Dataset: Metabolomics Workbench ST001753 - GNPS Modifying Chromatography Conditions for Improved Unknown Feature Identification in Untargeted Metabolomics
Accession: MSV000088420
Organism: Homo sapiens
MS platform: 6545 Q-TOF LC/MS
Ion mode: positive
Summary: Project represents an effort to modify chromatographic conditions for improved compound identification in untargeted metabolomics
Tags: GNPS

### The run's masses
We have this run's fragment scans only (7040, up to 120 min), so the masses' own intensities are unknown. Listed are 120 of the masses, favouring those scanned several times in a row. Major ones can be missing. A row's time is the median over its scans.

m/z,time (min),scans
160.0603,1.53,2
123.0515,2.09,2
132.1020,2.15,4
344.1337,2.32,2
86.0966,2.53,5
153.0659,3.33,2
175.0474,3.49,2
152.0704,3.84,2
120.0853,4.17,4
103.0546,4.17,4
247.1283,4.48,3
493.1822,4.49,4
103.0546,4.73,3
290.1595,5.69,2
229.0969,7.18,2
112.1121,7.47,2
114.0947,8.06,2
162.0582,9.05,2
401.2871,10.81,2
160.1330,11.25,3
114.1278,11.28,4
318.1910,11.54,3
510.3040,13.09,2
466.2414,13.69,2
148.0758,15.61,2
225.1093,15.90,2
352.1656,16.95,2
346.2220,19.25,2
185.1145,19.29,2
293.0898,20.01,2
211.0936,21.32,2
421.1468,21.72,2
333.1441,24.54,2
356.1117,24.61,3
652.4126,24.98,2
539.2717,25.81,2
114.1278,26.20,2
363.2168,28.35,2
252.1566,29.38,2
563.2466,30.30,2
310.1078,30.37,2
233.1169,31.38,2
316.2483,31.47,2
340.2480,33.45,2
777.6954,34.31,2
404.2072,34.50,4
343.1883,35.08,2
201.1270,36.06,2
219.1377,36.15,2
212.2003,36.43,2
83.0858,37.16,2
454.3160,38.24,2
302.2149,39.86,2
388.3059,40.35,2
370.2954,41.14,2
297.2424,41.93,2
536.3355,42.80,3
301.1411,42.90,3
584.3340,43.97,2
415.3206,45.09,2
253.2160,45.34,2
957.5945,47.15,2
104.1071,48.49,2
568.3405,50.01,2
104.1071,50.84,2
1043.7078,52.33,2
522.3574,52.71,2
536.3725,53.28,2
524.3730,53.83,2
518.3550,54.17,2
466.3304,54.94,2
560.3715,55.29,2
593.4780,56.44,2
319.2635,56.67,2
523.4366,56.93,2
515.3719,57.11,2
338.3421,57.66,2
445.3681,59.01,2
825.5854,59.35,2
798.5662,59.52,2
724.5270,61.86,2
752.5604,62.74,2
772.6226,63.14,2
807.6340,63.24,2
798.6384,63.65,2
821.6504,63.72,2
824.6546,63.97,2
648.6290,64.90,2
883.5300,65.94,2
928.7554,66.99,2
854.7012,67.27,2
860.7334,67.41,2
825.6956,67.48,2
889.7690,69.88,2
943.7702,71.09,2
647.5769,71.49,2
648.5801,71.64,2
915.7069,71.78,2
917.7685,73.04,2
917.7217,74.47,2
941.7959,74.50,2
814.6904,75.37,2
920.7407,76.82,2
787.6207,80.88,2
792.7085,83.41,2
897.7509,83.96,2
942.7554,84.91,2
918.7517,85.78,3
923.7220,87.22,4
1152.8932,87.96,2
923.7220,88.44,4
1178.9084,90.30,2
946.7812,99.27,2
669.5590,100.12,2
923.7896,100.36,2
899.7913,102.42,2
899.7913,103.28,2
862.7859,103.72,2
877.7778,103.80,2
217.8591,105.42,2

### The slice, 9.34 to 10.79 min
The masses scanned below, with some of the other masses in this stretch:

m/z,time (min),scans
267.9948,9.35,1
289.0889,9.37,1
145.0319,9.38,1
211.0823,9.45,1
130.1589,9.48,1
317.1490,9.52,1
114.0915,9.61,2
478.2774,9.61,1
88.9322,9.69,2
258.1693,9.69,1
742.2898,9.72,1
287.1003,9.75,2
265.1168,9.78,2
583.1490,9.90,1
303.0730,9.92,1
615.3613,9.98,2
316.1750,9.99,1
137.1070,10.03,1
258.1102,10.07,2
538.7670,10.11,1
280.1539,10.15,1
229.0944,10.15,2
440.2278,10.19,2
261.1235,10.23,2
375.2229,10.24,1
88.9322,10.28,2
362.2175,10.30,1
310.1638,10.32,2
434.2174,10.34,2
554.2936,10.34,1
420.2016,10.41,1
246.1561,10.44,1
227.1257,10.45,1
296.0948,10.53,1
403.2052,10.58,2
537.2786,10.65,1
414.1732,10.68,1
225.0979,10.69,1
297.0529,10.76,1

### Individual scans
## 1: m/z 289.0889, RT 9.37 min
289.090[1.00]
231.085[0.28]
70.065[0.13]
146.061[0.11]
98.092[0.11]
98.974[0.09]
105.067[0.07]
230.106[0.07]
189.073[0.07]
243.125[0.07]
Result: Small ions: 70.065 C4H8N+. Possible markers: 70.065 (proline immonium).

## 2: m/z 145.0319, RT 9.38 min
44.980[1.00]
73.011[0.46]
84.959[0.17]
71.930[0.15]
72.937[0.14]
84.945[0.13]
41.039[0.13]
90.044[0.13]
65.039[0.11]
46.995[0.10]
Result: Composition C6H9O2S+; not identified further. Confidence 0.91.
Candidates for C6H8O2S [M+H]+, with the chance of each:
prop-2-enylsulfanyl prop-2-enoate, C=CCSOC(=O)C=C: 7%
3-prop-2-enylsulfanylprop-2-enoic acid, C=CCSC=CC(=O)O: 5%
O=C1CCC(C2CS2)O1 (in silico): 4%
other: 84%
Fragment ions:
73.011 C3H5S+ (loss of C3H4O2)
65.039 C5H5+ (loss of CH4O2S)
46.995 CH3S+ (loss of C5H6O2)
44.980 CHS+
41.039 C3H5+

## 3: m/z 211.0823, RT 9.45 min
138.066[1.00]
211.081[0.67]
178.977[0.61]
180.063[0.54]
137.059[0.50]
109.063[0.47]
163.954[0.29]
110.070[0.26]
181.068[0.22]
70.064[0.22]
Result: Ion C8H11N4O3+, likely [M+H]+ of C8H10N4O3; structure open. This spectrum alone may not be enough to confirm it. Confidence 0.70.
Candidates for C8H10N4O3 [M+H]+, with the chance of each:
COn1c(=O)c2c(ncn2C)n(C)c1=O (in silico): 12%
1-methoxy-3,8-dimethyl-7H-purine-2,6-dione, COn1c(=O)c2[nH]c(C)nc2n(C)c1=O: 3%
6-methoxy-1,4-dimethylpyrazolo[4,5-d]pyrimidine-5,7-dione, COn1c(=O)c2c(cnn2C)n(C)c1=O: 3%
other: 82%
Fragment ions:
211.081 C8H11N4O3+ precursor
138.066 C6H8N3O+ (loss of C2H3NO2)
109.063 C5H7N3+•
70.064 C4H8N+

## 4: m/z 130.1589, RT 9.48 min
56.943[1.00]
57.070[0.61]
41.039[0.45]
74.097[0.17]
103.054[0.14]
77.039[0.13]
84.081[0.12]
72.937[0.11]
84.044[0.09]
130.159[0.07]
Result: Composition C8H20N+; not identified further. May be an in-source fragment.

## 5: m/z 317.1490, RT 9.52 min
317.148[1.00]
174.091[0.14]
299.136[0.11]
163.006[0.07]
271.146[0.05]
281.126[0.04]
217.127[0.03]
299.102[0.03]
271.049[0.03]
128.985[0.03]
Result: Ion C17H21N2O4+, likely [M+H]+ of C17H20N2O4; structure open.

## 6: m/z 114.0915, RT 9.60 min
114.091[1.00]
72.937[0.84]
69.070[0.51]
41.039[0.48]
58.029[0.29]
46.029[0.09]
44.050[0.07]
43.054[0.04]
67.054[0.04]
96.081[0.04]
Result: Ion C6H12NO+, likely [M+H]+ of C6H11NO; structure open. Confidence 0.99.
Candidates for C6H11NO [M+H]+, with the chance of each:
N-Formylpiperidine, O=CN1CCCCC1: 28%
Caprolactam, OC1=NCCCCC1: 12%
other: 60%
Fragment ions:
114.091 C6H12NO+ precursor
96.081 C6H10N+ (loss of H2O)
69.070 C5H9+ (loss of CH3NO)
67.054 C5H7+ (loss of CH5NO)
58.029 C2H4NO+ (loss of C4H8)
46.029 CH4NO+ (loss of C5H8)
44.050 C2H6N+ (loss of C4H6O)
43.054 C3H7+ (loss of C3H5NO)
41.039 C3H5+ (loss of C3H7NO)

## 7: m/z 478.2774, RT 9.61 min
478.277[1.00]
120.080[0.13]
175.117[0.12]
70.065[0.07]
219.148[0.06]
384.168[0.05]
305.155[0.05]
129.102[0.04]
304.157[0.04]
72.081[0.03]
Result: Best ion formula, uncertain: C22H36N7O5+. Confidence 0.66.
Fragment ions:
478.277 C22H36N7O5+ precursor
305.155 C10H21N6O5+
219.148 C13H19N2O+
129.102 C6H13N2O+
120.080 C8H10N+
72.081 C4H10N+
70.065 C4H8N+

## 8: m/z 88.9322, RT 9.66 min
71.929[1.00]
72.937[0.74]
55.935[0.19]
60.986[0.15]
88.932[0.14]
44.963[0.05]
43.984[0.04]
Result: Likely inorganic or metal-containing ion. Confidence 0.80.

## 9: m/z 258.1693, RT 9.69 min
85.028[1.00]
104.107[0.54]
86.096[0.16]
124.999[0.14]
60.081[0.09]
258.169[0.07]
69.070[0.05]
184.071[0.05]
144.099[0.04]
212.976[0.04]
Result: Lipid: CAR 6:1 (C13H23NO4, [M+H]+). The chain is known only by its carbons and double bonds.
Fragment ions:
258.169 C13H24NO4+ precursor
104.107 C5H14NO+
86.096 C5H12N+
85.028 C4H5O2+
69.070 C5H9+
60.081 C3H10N+

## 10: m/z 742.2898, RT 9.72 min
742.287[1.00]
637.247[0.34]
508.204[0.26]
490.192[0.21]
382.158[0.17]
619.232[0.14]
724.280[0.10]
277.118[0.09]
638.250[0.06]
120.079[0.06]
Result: Best ion formula, uncertain: C30H44N7O15+. Confidence 0.58.
Fragment ions:
742.287 C30H44N7O15+ precursor
724.280 C30H42N7O14+ (loss of H2O)
637.247 C27H37N6O12+

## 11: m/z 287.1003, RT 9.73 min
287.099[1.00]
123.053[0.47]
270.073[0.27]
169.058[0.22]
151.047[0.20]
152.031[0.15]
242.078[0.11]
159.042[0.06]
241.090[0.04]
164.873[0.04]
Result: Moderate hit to Phenylacetylglutamine, OC(Cc1ccccc1)=NC(CCC(=N)O)C(=O)O; C13H16N2O4 as [M+Na]+. The formula is firmer than the structure.
Fragment ions:
287.099 C13H16N2NaO4+ precursor
270.073 C13H13NNaO4+ (loss of NH3)
169.058 C5H10N2NaO3+
152.031 C5H7NNaO3+
151.047 C5H8N2NaO2+
123.053 C4H8N2NaO+

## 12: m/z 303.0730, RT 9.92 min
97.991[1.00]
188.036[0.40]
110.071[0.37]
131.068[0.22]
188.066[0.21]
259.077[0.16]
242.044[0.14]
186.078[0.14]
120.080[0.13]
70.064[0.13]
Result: Small ions: 70.064 C4H8N+.

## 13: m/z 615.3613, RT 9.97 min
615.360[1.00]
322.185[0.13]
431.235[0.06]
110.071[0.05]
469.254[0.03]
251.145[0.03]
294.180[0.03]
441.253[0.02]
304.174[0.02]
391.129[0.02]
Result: Small ions: 110.071 C5H8N3+. Possible markers: 110.071 (histidine immonium).

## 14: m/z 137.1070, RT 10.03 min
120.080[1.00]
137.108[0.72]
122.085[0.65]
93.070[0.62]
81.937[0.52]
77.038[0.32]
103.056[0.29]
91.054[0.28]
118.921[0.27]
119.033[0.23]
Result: Ion C8H13N2+, likely [M+H]+ of C8H12N2; structure open.

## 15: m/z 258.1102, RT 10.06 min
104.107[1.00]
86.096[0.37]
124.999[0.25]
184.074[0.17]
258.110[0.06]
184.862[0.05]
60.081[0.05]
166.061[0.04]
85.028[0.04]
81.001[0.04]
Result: Best ion formula, uncertain: C8H21NO6P+. This spectrum alone may not be enough to confirm it. Confidence 0.62.
Fragment ions:
258.110 C8H21NO6P+ precursor
184.074 C5H15NO4P+ (loss of C3H6O2)
124.999 C2H6O4P+
104.107 C5H14NO+
86.096 C5H12N+
60.081 C3H10N+

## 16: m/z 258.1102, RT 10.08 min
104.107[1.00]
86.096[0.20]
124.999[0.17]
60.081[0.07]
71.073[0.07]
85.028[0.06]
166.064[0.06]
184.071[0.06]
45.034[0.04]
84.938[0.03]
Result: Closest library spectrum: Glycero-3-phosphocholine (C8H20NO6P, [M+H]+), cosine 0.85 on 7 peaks; too weak to name it. Tentative formulas, best first: C8H21NO6P+, score 0.32. Small ions: 104.107 C5H14NO+, 86.096 C5H12N+, 85.028 C4H5O2+, 60.081 C3H10N+. Possible markers: 104.107 (choline).

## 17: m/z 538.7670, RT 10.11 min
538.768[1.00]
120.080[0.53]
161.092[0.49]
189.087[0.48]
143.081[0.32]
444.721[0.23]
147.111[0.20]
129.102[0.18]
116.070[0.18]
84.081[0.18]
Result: Small ions: 161.092 C6H13N2O3+, 143.081 C6H11N2O2+, 129.102 C6H13N2O+, 120.080 C8H10N+, 116.070 C5H10NO2+, 84.081 C5H10N+. Possible markers: 120.080 (phenylalanine immonium), 84.081 (lysine or pipecolate immonium).

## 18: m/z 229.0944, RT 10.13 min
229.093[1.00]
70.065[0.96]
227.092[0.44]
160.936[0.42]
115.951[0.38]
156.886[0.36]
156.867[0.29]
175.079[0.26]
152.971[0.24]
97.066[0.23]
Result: Small ions: 70.065 C4H8N+. Possible markers: 70.065 (proline immonium).

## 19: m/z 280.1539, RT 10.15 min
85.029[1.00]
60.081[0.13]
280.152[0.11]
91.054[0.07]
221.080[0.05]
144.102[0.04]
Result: C15H22NO4, seen as [M]+. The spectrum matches Phenylacetyl-carnitine, C[N+](C)(C)CC(CC(=O)O)OC(=O)Cc1ccccc1 (MSI level 2). A positional isomer or stereoisomer could give the same spectrum.
Fragment ions:
280.152 C15H22NO4+ precursor
221.080 C12H13O4+ (piece *CC(CC(=O)O)OC(=O)Cc1ccccc1)
144.102 C7H14NO2+
91.054 C7H7+ benzyl/tropylium
85.029 C4H5O2+ acylcarnitine marker
60.081 C3H10N+ protonated trimethylamine

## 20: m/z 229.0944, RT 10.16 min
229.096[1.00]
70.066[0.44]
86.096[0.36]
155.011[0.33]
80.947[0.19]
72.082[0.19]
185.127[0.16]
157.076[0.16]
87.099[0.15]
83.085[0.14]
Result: Small ions: 157.076 C10H9N2+, 86.096 C5H12N+, 83.085 C6H11+. Possible markers: 86.096 (leucine or isoleucine immonium).

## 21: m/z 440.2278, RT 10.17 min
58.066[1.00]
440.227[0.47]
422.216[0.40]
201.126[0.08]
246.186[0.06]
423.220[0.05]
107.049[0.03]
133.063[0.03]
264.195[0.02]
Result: [M+H]+ of C22H33NO8; a weak lead is CN(C)CC(c1ccc(OC2OC(C(=O)O)C(O)C(O)C2O)cc1)C1(O)CCCCC1 or something close to it. Confidence 0.68. Likely class: Organooxygen compounds.
Fragment ions:
440.227 C22H34NO8+ precursor
422.216 C22H32NO7+ (loss of H2O)
201.126 C14H17O+
58.066 C3H8N+

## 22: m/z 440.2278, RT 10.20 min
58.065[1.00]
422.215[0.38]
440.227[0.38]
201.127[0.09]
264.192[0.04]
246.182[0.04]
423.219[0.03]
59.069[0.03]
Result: [M+H]+ of C22H33NO8; a weak lead is CN(C)CC(c1ccc(OC2OC(C(=O)O)C(O)C(O)C2O)cc1)C1(O)CCCCC1 or something close to it. Confidence 0.68.
Fragment ions:
440.227 C22H34NO8+ precursor
422.215 C22H32NO7+ (loss of H2O)
201.127 C14H17O+
58.065 C3H8N+

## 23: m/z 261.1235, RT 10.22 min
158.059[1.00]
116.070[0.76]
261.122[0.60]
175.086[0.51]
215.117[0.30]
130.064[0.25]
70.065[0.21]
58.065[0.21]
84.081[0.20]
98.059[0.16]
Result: Composition C14H17N2O3+; not identified further. Confidence 0.91.
Fragment ions:
261.122 C14H17N2O3+ precursor
215.117 C13H15N2O+ (loss of CH2O2)
175.086 C10H11N2O+ (loss of C4H6O2)
158.059 C10H8NO+
130.064 C9H8N+
116.070 C5H10NO2+
98.059 C5H8NO+
84.081 C5H10N+
70.065 C4H8N+
58.065 C3H8N+

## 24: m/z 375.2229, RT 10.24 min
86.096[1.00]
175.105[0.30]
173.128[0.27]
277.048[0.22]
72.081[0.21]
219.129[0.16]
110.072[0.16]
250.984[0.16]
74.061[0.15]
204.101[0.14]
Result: Small ions: 86.096 C5H12N+, 74.061 C3H8NO+, 72.081 C4H10N+. Possible markers: 86.096 (leucine or isoleucine immonium).

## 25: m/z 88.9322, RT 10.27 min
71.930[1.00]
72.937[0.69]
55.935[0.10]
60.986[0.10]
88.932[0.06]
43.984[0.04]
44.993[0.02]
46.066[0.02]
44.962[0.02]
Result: Likely inorganic or metal-containing ion. Confidence 0.80.

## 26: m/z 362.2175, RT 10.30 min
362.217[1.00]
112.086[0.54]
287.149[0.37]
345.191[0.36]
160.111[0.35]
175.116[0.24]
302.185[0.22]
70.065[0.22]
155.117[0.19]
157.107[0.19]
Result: Tentative formulas, best first: C18H28N5O3+, score 0.69. If right, neutral C18H27N5O3, [M+H]+. Assuming C18H28N5O3+: assigned product ions: 345.191 C18H25N4O3+, 302.185 C17H24N3O2+, 287.149 C15H19N4O2+, 160.111 C11H14N+, 155.117 C8H15N2O+, 112.086 C5H10N3+, 70.065 C4H8N+. Neutral losses: NH3 to 345.191.

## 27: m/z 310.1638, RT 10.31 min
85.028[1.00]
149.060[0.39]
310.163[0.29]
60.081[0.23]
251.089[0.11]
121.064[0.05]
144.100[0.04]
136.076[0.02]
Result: Composition C16H24NO5+; not identified further. Confidence 0.94.
Fragment ions:
310.163 C16H24NO5+ precursor
149.060 C9H9O2+
121.064 C8H9O+
85.028 C4H5O2+
60.081 C3H10N+

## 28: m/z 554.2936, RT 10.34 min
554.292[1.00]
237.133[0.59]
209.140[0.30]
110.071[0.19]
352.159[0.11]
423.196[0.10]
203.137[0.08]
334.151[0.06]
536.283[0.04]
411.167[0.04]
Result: Ion C24H40N7O8+, likely [M+H]+ of C24H39N7O8; structure open. Confidence 0.87. Likely class: Polypeptides.
Fragment ions:
554.292 C24H40N7O8+ precursor
536.283 C24H38N7O7+ (loss of H2O)
423.196 C18H27N6O6+
352.159 C15H22N5O5+
209.140 C10H17N4O+
110.071 C5H8N3+

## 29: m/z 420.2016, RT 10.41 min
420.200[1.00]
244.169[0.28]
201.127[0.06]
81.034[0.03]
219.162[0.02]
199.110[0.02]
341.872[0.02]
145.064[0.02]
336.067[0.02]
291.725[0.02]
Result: Ion C22H30NO7+, likely [M+H]+ of C22H29NO7; structure open. Confidence 0.79.
Candidates for C22H29NO7 [M+H]+, with the chance of each:
O=C(O)C1OC(Oc2ccc3c(c2)C24CCCCC2C(C3)NCC4)C(O)C(O)C1O: 44%
O=C(O)C1OC(Oc2ccc3c(c2)C24CCNC(CC2)CC4CC3)C(O)C(O)C1O: 4%
other: 52%
Fragment ions:
420.200 C22H30NO7+ precursor
244.169 C16H22NO+
201.127 C14H17O+
145.064 C10H9O+
81.034 C5H5O+

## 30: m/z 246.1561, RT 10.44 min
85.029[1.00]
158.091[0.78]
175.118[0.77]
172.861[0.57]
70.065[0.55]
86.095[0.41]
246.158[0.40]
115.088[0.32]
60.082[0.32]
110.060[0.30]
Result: [M+H]+ of C9H19N5O3; a weak lead is alanylarginine, CC(N)C(=O)NC(CCCN=C(N)N)C(=O)O or something close to it.

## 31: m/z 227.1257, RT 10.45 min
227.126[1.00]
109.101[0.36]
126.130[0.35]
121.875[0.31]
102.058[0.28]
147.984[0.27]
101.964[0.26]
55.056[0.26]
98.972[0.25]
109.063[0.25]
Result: Small ions: 109.101 C8H13+.

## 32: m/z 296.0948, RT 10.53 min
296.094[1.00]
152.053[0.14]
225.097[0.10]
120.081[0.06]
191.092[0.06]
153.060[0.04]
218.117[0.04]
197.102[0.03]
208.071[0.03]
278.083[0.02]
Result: Neutral losses: H2O to 278.083. Small ions: 120.081 C8H10N+. Possible markers: 120.081 (phenylalanine immonium).

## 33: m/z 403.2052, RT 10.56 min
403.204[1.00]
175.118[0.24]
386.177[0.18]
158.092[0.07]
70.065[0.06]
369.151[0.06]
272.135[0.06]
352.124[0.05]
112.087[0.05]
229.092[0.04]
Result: [M+H]+ of C14H26N8O6; a weak lead is Asn-Asn-Arg, NC(=O)CC(N)C(=O)NC(CC(N)=O)C(=O)NC(CCCN=C(N)N)C(=O)O or something close to it. Confidence 0.59. Likely class: Polypeptides.
Fragment ions:
403.204 C14H27N8O6+ precursor
386.177 C14H24N7O6+ (loss of NH3)
272.135 C10H18N5O4+
229.092 C8H13N4O4+
175.118 C6H15N4O2+
158.092 C6H12N3O2+
112.087 C5H10N3+
70.065 C4H8N+

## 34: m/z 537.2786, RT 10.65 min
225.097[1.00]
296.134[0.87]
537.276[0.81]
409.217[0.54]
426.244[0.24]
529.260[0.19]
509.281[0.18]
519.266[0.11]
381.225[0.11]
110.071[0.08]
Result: Ion C23H37N8O7+, likely [M+H]+ of C23H36N8O7; structure open. Confidence 0.85.
Fragment ions:
537.276 C23H37N8O7+ precursor
519.266 C23H35N8O6+ (loss of H2O)
509.281 C22H37N8O6+ (loss of CO)
426.244 C18H32N7O5+
409.217 C18H29N6O5+
296.134 C12H18N5O4+
110.071 C5H8N3+

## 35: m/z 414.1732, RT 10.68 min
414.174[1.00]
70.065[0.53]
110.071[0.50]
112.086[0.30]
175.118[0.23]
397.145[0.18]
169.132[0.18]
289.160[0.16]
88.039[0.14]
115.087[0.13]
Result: Best ion formula, uncertain: C15H24N7O7+. Confidence 0.54.
Fragment ions:
414.174 C15H24N7O7+ precursor
397.145 C15H21N6O7+ (loss of NH3)
289.160 C10H21N6O4+
175.118 C6H15N4O2+
115.087 C5H11N2O+
112.086 C5H10N3+
110.071 C5H8N3+
88.039 C3H6NO2+
70.065 C4H8N+

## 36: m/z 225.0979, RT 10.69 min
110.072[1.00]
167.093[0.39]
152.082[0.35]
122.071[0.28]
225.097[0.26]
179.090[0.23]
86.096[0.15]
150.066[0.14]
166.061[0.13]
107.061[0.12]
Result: Best ion formula, uncertain: C9H13N4O3+. Confidence 0.88.
Fragment ions:
225.097 C9H13N4O3+ precursor
167.093 C7H11N4O+ (loss of C2H2O2)
166.061 C7H8N3O2+ (loss of C2H5NO)
152.082 C7H10N3O+ (loss of C2H3NO2)
150.066 C7H8N3O+ (loss of C2H5NO2)
122.071 C6H8N3+
110.072 C5H8N3+

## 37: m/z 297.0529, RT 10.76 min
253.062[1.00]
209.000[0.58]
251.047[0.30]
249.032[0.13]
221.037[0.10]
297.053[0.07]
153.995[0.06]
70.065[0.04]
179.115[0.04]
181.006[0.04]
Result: Neutral losses: CO2 to 253.062, CH2O2 to 251.047.

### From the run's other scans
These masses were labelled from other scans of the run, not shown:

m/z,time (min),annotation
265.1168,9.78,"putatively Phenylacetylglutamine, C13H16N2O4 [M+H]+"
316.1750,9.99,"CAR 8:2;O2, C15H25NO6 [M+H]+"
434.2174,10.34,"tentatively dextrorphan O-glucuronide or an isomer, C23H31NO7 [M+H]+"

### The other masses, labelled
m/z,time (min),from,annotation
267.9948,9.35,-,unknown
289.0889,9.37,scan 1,unknown
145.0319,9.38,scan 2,C6H9O2S+
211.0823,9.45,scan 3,probably C8H10N4O3 [M+H]+
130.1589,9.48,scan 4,probably C8H20N+
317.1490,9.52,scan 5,probably C17H20N2O4 [M+H]+
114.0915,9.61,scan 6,probably C6H11NO [M+H]+
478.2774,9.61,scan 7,tentatively C22H36N7O5+
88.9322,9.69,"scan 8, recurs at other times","probably an inorganic or metal-containing ion (perhaps background, or a peak's tail)"
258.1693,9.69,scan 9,"CAR 6:1, C13H23NO4 [M+H]+"
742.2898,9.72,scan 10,tentatively C30H44N7O15+
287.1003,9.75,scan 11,"tentatively Phenylacetylglutamine or an isomer, C13H16N2O4 [M+Na]+"
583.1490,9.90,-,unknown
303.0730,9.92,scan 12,unknown
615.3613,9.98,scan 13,unknown
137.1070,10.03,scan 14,probably C8H12N2 [M+H]+
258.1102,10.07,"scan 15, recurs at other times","tentatively C8H21NO6P+ (perhaps background, or a peak's tail)"
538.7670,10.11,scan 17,unknown
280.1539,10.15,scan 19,"putatively Phenylacetyl-carnitine, C15H22NO4 [M]+"
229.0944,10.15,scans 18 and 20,unknown
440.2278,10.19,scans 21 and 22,"tentatively CN(C)CC(c1ccc(OC2OC(C(=O)O)C(O)C(O)C2O)cc1)C1(O)CCCCC1 or an isomer, C22H33NO8 [M+H]+"
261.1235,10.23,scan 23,C14H17N2O3+
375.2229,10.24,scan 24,unknown
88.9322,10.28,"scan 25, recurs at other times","probably an inorganic or metal-containing ion (perhaps background, or a peak's tail)"
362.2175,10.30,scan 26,unknown
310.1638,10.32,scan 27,C16H24NO5+
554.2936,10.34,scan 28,probably C24H39N7O8 [M+H]+
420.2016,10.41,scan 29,probably C22H29NO7 [M+H]+
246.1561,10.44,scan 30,"tentatively alanylarginine or an isomer, C9H19N5O3 [M+H]+"
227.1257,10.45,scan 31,unknown
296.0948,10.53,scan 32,unknown
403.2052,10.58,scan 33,"tentatively Asn-Asn-Arg or an isomer, C14H26N8O6 [M+H]+"
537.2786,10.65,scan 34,probably C23H36N8O7 [M+H]+
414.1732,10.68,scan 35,tentatively C15H24N7O7+
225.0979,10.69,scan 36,tentatively C9H13N4O3+
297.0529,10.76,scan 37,unknown